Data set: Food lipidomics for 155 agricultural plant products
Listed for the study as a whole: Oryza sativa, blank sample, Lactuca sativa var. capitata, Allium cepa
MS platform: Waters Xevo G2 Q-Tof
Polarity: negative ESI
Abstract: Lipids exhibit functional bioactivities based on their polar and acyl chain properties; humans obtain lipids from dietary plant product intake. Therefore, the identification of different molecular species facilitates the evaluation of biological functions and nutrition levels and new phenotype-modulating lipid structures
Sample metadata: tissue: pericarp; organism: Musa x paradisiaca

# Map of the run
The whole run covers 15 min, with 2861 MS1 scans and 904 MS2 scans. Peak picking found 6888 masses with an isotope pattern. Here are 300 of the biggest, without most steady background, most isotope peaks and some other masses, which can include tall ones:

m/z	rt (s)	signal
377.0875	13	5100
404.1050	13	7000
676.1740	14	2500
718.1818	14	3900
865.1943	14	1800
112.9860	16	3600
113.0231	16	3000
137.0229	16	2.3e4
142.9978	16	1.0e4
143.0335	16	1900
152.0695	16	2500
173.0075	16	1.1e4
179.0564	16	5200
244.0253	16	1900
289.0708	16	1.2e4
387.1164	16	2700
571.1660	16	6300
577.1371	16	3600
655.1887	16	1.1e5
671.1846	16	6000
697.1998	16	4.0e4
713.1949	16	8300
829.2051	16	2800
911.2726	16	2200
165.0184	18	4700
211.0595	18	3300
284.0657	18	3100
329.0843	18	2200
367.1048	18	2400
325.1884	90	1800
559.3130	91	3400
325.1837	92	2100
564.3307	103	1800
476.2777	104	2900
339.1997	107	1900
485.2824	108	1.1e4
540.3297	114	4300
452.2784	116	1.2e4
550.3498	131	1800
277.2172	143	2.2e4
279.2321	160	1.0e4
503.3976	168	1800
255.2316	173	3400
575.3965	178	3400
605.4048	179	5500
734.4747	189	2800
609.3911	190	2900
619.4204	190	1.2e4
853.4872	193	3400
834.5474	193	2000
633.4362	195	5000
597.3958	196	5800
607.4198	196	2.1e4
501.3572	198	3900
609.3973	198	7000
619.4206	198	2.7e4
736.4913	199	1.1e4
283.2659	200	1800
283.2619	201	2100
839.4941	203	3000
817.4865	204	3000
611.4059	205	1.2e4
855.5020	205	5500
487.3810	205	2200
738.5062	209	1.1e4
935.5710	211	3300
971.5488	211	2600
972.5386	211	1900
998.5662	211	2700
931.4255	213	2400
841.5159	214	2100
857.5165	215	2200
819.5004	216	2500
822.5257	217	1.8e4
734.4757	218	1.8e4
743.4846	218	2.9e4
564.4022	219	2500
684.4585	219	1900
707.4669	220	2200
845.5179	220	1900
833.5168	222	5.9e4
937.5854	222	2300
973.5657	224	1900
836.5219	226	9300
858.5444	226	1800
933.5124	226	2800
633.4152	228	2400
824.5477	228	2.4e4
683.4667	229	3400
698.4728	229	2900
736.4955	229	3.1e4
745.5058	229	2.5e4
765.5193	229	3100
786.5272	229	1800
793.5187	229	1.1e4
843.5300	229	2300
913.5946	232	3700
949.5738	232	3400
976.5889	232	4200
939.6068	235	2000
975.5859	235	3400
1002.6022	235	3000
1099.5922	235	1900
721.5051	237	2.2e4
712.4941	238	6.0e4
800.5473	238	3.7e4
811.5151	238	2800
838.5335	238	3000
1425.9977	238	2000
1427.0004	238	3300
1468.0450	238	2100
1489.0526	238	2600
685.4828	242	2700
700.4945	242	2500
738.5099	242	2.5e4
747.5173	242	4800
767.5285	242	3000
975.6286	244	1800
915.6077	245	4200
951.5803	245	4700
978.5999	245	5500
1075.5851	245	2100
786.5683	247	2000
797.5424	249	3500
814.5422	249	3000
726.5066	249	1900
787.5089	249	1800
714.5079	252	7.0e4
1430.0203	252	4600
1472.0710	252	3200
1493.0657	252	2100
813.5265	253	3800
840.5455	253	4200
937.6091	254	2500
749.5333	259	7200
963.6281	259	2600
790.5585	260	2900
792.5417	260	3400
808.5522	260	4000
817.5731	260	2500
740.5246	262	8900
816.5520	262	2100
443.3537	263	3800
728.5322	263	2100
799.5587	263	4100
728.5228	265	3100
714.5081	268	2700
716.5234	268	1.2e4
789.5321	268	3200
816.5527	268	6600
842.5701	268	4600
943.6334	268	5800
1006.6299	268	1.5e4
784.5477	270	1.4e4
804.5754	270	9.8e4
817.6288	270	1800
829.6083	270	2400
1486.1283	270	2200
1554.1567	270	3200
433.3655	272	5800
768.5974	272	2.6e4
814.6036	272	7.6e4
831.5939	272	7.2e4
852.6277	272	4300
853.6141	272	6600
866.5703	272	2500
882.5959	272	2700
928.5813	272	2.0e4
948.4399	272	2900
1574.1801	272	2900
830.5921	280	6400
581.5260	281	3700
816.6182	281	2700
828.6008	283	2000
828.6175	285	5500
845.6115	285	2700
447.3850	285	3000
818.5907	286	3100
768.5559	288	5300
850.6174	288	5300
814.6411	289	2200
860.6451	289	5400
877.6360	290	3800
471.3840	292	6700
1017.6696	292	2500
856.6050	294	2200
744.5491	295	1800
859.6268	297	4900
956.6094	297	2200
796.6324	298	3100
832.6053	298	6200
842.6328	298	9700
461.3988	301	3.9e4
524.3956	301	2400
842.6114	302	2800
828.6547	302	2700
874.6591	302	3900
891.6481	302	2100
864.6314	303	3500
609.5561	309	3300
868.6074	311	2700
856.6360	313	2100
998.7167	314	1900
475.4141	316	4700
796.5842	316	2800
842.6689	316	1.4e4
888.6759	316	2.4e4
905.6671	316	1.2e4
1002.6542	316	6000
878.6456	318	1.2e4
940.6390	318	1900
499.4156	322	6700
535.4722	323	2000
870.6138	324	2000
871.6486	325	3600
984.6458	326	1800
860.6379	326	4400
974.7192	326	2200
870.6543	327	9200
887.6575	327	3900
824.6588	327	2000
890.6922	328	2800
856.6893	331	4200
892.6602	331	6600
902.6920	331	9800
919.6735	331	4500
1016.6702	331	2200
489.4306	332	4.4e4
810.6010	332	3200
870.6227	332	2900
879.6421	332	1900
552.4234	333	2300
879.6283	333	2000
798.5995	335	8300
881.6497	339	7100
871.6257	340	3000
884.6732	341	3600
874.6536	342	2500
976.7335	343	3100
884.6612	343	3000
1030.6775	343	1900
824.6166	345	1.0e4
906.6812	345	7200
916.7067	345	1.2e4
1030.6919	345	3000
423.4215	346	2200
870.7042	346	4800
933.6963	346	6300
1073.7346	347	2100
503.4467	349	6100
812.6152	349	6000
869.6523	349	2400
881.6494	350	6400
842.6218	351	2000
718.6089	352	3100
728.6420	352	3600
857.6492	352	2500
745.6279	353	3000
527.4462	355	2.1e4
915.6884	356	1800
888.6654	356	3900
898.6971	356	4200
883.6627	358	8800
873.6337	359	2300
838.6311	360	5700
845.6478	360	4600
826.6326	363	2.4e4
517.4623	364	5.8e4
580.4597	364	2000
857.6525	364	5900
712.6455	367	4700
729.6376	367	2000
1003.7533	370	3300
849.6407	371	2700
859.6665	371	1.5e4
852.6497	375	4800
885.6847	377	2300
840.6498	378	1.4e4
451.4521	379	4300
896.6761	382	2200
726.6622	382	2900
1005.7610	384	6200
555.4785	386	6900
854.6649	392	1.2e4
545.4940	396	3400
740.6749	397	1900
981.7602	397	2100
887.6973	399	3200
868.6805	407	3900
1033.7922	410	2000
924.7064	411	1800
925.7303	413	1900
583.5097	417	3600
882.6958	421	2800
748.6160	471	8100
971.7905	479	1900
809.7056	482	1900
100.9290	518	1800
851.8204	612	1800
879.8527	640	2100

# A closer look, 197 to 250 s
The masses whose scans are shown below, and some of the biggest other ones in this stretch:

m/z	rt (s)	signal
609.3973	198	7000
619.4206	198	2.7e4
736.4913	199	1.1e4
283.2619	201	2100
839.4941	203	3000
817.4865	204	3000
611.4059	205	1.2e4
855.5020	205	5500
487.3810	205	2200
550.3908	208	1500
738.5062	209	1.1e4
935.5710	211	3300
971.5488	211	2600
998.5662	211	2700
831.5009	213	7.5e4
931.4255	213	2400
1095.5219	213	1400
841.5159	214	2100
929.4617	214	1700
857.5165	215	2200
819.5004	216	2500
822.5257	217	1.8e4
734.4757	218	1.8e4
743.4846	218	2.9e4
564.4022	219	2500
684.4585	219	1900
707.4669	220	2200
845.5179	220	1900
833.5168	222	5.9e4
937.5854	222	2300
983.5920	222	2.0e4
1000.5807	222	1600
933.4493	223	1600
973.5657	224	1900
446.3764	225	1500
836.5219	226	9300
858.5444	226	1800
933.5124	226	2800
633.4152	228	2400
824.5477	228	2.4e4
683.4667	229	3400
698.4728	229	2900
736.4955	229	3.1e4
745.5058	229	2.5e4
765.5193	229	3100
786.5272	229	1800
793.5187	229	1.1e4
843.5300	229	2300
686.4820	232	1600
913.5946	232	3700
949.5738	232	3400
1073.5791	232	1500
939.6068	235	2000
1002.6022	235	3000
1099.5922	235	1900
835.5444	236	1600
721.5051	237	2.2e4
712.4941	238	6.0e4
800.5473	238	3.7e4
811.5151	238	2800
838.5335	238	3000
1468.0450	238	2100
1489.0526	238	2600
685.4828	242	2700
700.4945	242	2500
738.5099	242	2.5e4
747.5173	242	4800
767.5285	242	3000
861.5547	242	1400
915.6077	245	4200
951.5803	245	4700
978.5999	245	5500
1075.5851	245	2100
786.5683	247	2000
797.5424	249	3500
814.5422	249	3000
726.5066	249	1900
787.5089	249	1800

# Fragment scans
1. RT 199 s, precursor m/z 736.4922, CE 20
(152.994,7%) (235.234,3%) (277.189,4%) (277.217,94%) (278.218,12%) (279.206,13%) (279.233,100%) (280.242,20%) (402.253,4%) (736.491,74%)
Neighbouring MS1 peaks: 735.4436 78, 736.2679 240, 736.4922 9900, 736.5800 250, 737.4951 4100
C41H71NO8P-; most likely C41H72NO8P as [M-H]-. No structure assigned. Confidence 0.96.
Peak assignments: 277.217: C18H29O2-; 279.233: C18H31O2-; 736.491: C41H71NO8P- precursor

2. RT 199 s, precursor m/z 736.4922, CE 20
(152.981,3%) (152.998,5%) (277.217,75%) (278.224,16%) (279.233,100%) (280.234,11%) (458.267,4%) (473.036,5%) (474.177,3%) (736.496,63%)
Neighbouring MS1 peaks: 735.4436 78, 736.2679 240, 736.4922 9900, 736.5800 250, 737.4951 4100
C41H71NO8P-; most likely C41H72NO8P as [M-H]-. No structure assigned. Confidence 0.97.
Peak assignments: 277.217: C18H29O2-; 279.233: C18H31O2-; 736.496: C41H71NO8P- precursor

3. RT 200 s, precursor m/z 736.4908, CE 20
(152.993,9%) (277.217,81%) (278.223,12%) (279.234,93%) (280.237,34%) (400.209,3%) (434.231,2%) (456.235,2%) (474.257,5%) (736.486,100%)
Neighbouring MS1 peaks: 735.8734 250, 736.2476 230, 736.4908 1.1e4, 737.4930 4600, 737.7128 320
C41H71NO8P-; most likely C41H72NO8P as [M-H]-. No structure assigned. Confidence 0.96.
Peak assignments: 277.217: C18H29O2-; 279.234: C18H31O2-; 736.486: C41H71NO8P- precursor

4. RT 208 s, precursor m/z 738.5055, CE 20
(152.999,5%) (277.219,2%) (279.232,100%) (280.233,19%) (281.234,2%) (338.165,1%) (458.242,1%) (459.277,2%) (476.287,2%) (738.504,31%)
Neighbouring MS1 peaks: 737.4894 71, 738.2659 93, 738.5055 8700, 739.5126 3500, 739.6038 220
C41H73NO8P-; most likely C41H74NO8P as [M-H]-. No structure assigned. Confidence 0.99.
Peak assignments: 279.232: C18H31O2-; 738.504: C41H73NO8P- precursor

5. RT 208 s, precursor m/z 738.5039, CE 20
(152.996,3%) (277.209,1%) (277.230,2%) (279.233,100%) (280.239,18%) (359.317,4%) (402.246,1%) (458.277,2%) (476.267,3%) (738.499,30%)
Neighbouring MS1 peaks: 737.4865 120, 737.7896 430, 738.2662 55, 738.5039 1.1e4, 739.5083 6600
C41H73NO8P-; most likely C41H74NO8P as [M-H]-. No structure assigned. Confidence 0.99. Likely class: Glycerophospholipids.
Peak assignments: 279.233: C18H31O2-; 359.317: C21H43O4-

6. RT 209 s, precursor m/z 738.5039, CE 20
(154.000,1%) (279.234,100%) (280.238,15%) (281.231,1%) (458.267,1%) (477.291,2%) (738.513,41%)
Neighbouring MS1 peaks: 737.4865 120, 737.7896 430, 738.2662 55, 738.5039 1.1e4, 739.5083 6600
C41H73NO8P-; most likely C41H74NO8P as [M-H]-. No structure assigned. Confidence 0.99.
Peak assignments: 279.234: C18H31O2-; 738.513: C41H73NO8P- precursor

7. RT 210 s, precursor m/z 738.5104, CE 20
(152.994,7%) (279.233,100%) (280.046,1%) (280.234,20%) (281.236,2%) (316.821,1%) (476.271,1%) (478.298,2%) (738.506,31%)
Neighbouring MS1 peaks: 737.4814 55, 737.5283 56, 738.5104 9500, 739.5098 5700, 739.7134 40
C41H73NO8P-; most likely C41H74NO8P as [M-H]-. No structure assigned. Confidence 0.99.
Peak assignments: 279.233: C18H31O2-; 738.506: C41H73NO8P- precursor

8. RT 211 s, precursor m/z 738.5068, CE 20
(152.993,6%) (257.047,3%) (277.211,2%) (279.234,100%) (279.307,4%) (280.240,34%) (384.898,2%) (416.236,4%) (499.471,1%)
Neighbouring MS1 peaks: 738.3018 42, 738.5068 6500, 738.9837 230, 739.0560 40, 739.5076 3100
C41H73NO8P-; most likely C41H74NO8P as [M-H]-. No structure assigned. Confidence 0.99.
Peak assignments: 279.234: C18H31O2-; 279.307: C20H39-

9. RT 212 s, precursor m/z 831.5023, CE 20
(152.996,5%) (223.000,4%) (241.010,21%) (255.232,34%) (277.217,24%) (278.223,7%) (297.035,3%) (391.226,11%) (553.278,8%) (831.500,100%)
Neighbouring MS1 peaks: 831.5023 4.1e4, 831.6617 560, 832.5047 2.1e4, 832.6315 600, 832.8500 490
[M-H]- of PI 16:0_18:3, C43H77O13P (rule-based lipid annotation). Chain lengths come from the fragments; sn-positions and double-bond positions are open.
Peak assignments: 152.996: C3H6O5P-; 223.000: C6H8O7P-; 241.010: C6H10O8P-; 255.232: C16H31O2-; 277.217: C18H29O2-; 553.278: C25H46O11P-; 831.500: C43H76O13P- precursor

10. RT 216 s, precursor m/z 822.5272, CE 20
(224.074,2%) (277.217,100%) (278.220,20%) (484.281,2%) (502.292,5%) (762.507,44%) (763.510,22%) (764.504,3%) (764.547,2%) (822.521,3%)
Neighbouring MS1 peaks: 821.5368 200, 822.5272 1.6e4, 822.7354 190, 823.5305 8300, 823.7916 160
PC 18:3_18:3, C44H76NO8P, [M+HCOO]-; phosphatidylcholine by its class-specific fragments. Chain lengths come from the fragments; sn-positions and double-bond positions are open.
Peak assignments: 277.217: C18H29O2-; 502.292: C25H45NO7P-; 762.507: C43H73NO8P- (loss of C2H4O2); 822.521: C45H77NO10P- precursor

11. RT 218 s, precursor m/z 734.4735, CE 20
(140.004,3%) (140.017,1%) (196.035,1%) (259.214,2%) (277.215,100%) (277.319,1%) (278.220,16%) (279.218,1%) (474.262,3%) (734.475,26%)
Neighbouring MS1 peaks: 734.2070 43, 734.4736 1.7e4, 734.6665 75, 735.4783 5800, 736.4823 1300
Likely the lipid PE 36:6 (C41H70NO8P, [M-H]-). Confidence 0.87.
Peak assignments: 277.215: C18H29O2-; 734.475: C41H69NO8P- precursor

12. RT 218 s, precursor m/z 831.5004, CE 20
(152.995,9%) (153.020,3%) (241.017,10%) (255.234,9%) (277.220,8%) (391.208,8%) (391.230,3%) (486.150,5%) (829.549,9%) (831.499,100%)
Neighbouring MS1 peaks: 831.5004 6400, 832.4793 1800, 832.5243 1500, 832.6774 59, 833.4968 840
Ion formula C43H76O13P-; adduct and structure open. Confidence 0.97.
Peak assignments: 152.995: C3H6O5P-; 153.020: C7H5O4-; 255.234: C16H31O2-; 831.499: C43H76O13P- precursor

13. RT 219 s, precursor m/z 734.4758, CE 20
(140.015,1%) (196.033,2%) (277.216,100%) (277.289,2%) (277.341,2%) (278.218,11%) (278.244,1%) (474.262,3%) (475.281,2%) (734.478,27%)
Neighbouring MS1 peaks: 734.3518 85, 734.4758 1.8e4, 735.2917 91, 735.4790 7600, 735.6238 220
Likely the lipid PE 36:6 (C41H70NO8P, [M-H]-). Confidence 0.87.
Peak assignments: 277.216: C18H29O2-; 734.478: C41H69NO8P- precursor

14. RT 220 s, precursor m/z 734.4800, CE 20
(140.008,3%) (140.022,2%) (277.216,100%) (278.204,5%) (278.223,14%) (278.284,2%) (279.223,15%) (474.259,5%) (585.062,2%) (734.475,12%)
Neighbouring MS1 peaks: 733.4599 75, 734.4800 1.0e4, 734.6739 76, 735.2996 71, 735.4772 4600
Likely the lipid PE 36:6 (C41H70NO8P, [M-H]-). Confidence 0.86.
Peak assignments: 277.216: C18H29O2-; 474.259: C23H41NO7P-; 734.475: C41H69NO8P- precursor

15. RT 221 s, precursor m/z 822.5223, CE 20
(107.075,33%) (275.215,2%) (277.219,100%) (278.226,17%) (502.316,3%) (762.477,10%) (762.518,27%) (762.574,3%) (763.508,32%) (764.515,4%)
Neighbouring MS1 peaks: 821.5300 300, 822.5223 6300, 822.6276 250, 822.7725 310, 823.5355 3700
A weak lead: PC 36:6, C44H76NO8P, [M+HCOO]-. Confidence 0.59.
Peak assignments: 277.219: C18H29O2-; 762.477: C42H69NO9P- (loss of C3H8O)

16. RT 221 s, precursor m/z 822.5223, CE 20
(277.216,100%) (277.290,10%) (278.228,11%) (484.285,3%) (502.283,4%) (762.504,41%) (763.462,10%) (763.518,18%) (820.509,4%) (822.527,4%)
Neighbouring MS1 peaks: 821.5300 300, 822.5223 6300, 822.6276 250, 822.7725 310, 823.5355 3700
A weak lead: PC 36:6, C44H76NO8P, [M+HCOO]-. Confidence 0.59.
Peak assignments: 277.216: C18H29O2-; 277.290: C20H37-; 762.504: C43H73NO8P- (loss of C2H4O2); 763.462: C42H68O10P- (loss of C3H9N); 822.527: C45H77NO10P- precursor

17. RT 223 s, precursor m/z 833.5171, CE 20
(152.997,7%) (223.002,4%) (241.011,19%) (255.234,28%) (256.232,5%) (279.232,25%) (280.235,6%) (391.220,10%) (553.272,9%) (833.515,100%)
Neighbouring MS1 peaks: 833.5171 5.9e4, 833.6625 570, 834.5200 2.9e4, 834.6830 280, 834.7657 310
PI 16:0_18:2, C43H79O13P, [M-H]-; phosphatidylinositol by its class-specific fragments. Double-bond positions are not determined.
Peak assignments: 152.997: C3H6O5P-; 241.011: C6H10O8P-; 255.234: C16H31O2-; 279.232: C18H31O2-; 833.515: C43H78O13P- precursor

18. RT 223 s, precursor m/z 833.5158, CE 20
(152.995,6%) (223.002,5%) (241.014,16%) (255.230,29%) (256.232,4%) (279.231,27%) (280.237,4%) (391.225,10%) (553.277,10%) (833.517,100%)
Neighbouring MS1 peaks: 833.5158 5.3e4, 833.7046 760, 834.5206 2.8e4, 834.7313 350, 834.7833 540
Ion formula C43H78O13P-; adduct and structure open. Confidence 1.00.
Peak assignments: 152.995: C3H6O5P-; 279.231: C18H31O2-; 553.277: C25H46O11P-; 833.517: C43H78O13P- precursor

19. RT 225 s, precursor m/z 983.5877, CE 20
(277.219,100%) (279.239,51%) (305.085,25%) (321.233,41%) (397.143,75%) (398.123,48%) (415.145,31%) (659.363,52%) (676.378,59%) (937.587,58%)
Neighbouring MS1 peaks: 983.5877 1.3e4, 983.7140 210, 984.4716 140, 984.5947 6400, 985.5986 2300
Tentative composition C52H88O15P-. Confidence 0.59.
Peak assignments: 277.219: C18H29O2-; 305.085: C19H13O4-

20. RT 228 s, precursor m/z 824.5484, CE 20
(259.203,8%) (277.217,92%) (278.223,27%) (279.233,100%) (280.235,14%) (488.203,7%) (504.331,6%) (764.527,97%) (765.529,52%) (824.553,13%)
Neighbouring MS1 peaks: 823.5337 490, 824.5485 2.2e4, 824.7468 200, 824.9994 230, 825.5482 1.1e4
Fragments are those of a phosphatidylcholine. Mass fits PC 18:2_18:3, C44H78NO8P, as [M+HCOO]-. Double-bond positions are not determined.
Peak assignments: 277.217: C18H29O2-; 279.233: C18H31O2-; 488.203: C22H35NO9P-; 764.527: C43H75NO8P- (loss of C2H4O2); 824.553: C45H79NO10P- precursor

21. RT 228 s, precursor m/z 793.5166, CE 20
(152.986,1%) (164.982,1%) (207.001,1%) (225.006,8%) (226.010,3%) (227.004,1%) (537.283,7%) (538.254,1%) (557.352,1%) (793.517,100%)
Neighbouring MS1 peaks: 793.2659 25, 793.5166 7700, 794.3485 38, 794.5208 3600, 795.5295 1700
sulfoquinovosyldiacylglycerol; SQDG 32:0; C41H78O12S; [M-H]-. Only the total of carbons and double bonds is known.
Peak assignments: 152.986: C3H5O5S-; 225.006: C6H9O7S-; 793.517: C41H77O12S- precursor

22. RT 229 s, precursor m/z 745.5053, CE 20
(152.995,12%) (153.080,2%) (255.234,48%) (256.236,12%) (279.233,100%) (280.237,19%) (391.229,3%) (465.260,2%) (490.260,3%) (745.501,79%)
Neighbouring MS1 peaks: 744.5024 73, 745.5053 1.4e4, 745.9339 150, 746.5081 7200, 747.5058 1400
phosphatidylglycerol (or its isomer BMP); PG 16:0_18:2; C40H75O10P; [M-H]-.
Peak assignments: 152.995: C3H6O5P-; 255.234: C16H31O2-; 279.233: C18H31O2-; 745.501: C40H74O10P- precursor

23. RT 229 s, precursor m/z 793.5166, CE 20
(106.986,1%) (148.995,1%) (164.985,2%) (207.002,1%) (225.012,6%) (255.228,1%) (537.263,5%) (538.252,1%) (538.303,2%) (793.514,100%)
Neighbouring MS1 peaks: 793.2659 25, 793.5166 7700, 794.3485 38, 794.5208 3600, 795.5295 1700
Tentative composition C41H77O12S-.

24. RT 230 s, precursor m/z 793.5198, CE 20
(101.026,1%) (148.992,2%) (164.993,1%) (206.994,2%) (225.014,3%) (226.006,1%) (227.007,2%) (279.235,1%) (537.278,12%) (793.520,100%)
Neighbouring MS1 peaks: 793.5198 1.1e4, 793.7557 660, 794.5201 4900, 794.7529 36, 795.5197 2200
Ion formula C41H77O12S-; adduct and structure open. This scan alone may not settle the call. Confidence 0.96.
Peak assignments: 148.992: C4H5O4S-; 279.235: C18H31O2-; 537.278: C25H45O10S-; 793.520: C41H77O12S- precursor

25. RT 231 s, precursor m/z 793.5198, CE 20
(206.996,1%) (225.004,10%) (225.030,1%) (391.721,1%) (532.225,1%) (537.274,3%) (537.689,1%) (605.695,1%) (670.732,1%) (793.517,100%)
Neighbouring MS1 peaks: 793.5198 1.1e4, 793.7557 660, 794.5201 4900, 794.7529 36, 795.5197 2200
Tentative composition C41H77O12S-. This scan alone may not settle the call. Confidence 0.81.
Peak assignments: 206.996: C6H7O6S-; 225.004: C9H5O7-; 537.274: C25H45O10S-; 793.517: C41H77O12S- precursor

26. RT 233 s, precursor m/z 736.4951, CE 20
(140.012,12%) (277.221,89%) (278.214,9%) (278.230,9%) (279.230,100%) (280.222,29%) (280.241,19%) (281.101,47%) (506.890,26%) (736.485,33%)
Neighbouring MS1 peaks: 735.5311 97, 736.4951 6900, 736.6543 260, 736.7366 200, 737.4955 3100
Tentative composition C41H71NO8P-. Some main peaks are unassigned, so the spectrum may be mixed.

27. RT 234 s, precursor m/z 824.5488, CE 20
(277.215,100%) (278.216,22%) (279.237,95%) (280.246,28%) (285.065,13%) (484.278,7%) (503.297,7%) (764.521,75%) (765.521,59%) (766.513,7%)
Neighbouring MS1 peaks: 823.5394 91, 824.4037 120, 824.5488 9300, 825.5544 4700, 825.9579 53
Tentative composition C45H79NO10P-. This scan alone may not settle the call.

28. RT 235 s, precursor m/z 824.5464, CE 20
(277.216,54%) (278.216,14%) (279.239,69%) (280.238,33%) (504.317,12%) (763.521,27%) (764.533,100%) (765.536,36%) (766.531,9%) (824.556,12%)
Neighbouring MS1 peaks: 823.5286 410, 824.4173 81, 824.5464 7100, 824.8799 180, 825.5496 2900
Ion formula C45H79NO10P-; adduct and structure open.

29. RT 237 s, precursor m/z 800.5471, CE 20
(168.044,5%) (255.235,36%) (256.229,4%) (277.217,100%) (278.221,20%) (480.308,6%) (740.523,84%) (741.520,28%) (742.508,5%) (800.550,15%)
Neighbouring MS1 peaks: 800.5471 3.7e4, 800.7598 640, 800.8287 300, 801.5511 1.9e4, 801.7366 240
Lipid: PC 16:0_18:3 (C42H78NO8P, [M+HCOO]-).
Peak assignments: 255.235: C16H31O2-; 277.217: C18H29O2-; 480.308: C23H47NO7P-; 740.523: C41H75NO8P- (loss of C2H4O2); 742.508: C40H73NO9P- (loss of C3H6O); 800.550: C43H79NO10P- precursor

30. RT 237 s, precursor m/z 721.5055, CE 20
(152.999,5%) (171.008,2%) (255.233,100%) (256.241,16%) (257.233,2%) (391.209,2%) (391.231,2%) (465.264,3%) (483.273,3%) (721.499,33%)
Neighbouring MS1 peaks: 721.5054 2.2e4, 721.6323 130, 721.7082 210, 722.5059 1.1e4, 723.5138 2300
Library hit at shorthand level: PG 16:0_16:0 | C38H75O10P | [M-H]-. The spectrum gives chain length, not branching or attachment site.
Peak assignments: 255.233: C16H31O2-; 465.264: C22H42O8P-; 483.273: C22H44O9P-; 721.499: C38H74O10P- precursor

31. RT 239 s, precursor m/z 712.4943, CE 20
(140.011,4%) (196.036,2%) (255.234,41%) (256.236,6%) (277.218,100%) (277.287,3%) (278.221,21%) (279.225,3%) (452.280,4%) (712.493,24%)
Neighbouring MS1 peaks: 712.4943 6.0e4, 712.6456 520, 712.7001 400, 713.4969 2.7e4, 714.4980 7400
Lipid: PE 16:0_18:3 (C39H72NO8P, [M-H]-).
Peak assignments: 255.234: C16H31O2-; 277.218: C18H29O2-; 712.493: C39H71NO8P- precursor

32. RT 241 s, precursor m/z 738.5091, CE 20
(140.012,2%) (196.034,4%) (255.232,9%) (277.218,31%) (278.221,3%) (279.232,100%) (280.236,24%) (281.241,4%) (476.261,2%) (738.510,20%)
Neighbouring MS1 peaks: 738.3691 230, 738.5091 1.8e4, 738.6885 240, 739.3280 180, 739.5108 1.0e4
PE 18:2_18:2, C41H74NO8P, [M-H]-; phosphatidylethanolamine by its class-specific fragments. Double-bond positions are not determined.
Peak assignments: 255.232: C16H31O2-; 277.218: C18H29O2-; 279.232: C18H31O2-; 738.510: C41H73NO8P- precursor

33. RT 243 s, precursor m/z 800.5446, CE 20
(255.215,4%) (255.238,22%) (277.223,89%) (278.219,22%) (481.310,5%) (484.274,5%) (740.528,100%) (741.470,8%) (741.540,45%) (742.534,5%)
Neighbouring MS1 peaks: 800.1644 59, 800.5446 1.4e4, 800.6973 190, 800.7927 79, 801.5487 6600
Ion formula C43H79NO10P-; adduct and structure open.

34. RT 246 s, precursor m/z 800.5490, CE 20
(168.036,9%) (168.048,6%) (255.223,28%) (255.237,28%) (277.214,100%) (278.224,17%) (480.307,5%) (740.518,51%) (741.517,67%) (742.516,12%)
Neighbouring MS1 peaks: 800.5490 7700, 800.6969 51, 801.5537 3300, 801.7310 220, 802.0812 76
Ion formula C43H79NO10P-; adduct and structure open. Some main peaks are unassigned, so the spectrum may be mixed.

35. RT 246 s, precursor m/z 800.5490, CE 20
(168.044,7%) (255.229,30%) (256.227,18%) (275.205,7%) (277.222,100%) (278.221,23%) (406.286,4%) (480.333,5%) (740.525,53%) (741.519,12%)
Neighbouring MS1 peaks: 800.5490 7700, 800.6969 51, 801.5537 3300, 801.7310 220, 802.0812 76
Ion formula C43H79NO10P-; adduct and structure open. This scan alone may not settle the call. Some main peaks are unassigned, so the spectrum may be mixed.

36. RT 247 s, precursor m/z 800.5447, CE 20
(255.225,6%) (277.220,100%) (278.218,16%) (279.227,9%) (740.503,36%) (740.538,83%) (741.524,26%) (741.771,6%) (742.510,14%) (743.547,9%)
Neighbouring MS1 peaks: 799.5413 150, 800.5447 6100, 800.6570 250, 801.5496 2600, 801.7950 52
Likely the lipid PC 34:3 (C42H78NO8P, [M+HCOO]-). Confidence 0.87.
Peak assignments: 277.220: C18H29O2-; 742.510: C40H73NO9P- (loss of C3H6O)

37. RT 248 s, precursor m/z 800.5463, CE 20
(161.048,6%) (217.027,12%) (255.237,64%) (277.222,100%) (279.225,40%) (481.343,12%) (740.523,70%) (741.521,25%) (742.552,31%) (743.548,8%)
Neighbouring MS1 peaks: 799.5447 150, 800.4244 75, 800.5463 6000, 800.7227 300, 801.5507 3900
Ion formula C43H79NO10P-; adduct and structure open. Some main peaks are unassigned, so the spectrum may be mixed.

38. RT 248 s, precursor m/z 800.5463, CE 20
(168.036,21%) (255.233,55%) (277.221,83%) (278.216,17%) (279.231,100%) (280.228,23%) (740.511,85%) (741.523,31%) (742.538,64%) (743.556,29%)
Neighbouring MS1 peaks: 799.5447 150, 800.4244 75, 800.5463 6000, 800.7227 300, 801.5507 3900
C43H79NO10P-; most likely C42H78NO8P as [M+HCOO]-. No structure assigned. Confidence 0.89.
Peak assignments: 255.233: C16H31O2-; 279.231: C18H31O2-; 280.228: C17H30NO2-; 742.538: C41H77NO8P- (loss of C2H2O2)

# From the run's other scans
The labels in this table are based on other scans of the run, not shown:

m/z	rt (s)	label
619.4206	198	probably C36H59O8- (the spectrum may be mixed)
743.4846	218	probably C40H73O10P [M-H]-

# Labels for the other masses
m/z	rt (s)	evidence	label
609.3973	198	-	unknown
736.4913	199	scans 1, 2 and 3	probably C41H72NO8P [M-H]-
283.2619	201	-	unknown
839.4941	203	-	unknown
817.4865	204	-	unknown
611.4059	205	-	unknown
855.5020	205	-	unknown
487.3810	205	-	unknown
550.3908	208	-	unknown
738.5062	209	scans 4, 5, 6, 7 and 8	probably C41H74NO8P [M-H]-
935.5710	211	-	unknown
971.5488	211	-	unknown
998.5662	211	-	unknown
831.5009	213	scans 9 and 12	PI 16:0_18:3, C43H77O13P [M-H]-
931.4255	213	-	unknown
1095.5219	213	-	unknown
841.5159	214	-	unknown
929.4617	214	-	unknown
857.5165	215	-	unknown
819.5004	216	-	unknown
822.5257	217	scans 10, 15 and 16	PC 18:3_18:3, C44H76NO8P [M+HCOO]-
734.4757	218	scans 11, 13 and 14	likely PE 36:6, C41H70NO8P [M-H]-
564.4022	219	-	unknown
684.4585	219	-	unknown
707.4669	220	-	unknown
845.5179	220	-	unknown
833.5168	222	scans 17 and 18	PI 16:0_18:2, C43H79O13P [M-H]-
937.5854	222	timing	probably [M-H]- of the molecule that gives 983.5920 (tentatively C51H87O13P)
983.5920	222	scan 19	tentatively C52H88O15P-, which with 937.5854 and 1000.5807 fits [M+HCOO]- of C51H87O13P
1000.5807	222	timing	probably [M+NO3]- of the molecule that gives 983.5920 (tentatively C51H87O13P)
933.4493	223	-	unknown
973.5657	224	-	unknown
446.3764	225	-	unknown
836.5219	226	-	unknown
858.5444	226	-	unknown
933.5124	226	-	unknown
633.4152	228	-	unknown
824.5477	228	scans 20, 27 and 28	PC 18:2_18:3, C44H78NO8P [M+HCOO]-
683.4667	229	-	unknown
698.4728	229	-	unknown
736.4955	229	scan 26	tentatively C41H71NO8P- (the spectrum may be mixed)
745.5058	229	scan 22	PG 16:0_18:2 or its isomer BMP, C40H75O10P [M-H]-
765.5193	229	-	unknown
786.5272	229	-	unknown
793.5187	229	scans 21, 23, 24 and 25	SQDG 32:0, C41H78O12S [M-H]-
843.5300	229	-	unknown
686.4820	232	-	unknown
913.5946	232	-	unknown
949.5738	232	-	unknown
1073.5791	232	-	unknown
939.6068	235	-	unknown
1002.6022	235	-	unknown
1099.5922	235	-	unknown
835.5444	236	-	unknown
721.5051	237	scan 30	putatively PG 16:0_16:0 or its isomer BMP, C38H75O10P [M-H]-
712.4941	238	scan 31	PE 16:0_18:3, C39H72NO8P [M-H]-
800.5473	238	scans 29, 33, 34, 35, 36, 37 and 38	PC 16:0_18:3, C42H78NO8P [M+HCOO]-
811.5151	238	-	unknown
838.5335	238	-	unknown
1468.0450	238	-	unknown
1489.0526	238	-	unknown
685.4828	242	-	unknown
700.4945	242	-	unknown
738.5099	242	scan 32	PE 18:2_18:2, C41H74NO8P [M-H]-
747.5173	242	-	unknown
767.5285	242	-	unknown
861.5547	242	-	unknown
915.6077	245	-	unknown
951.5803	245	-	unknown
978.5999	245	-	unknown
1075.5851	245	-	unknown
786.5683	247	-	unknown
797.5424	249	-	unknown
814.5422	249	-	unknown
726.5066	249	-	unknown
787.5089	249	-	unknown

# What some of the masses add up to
- At 222 s, 3 masses probably come from one molecule, C51H87O13P: 983.5920 [M+HCOO]-, 937.5854 [M-H]- and 1000.5807 [M+NO3]-.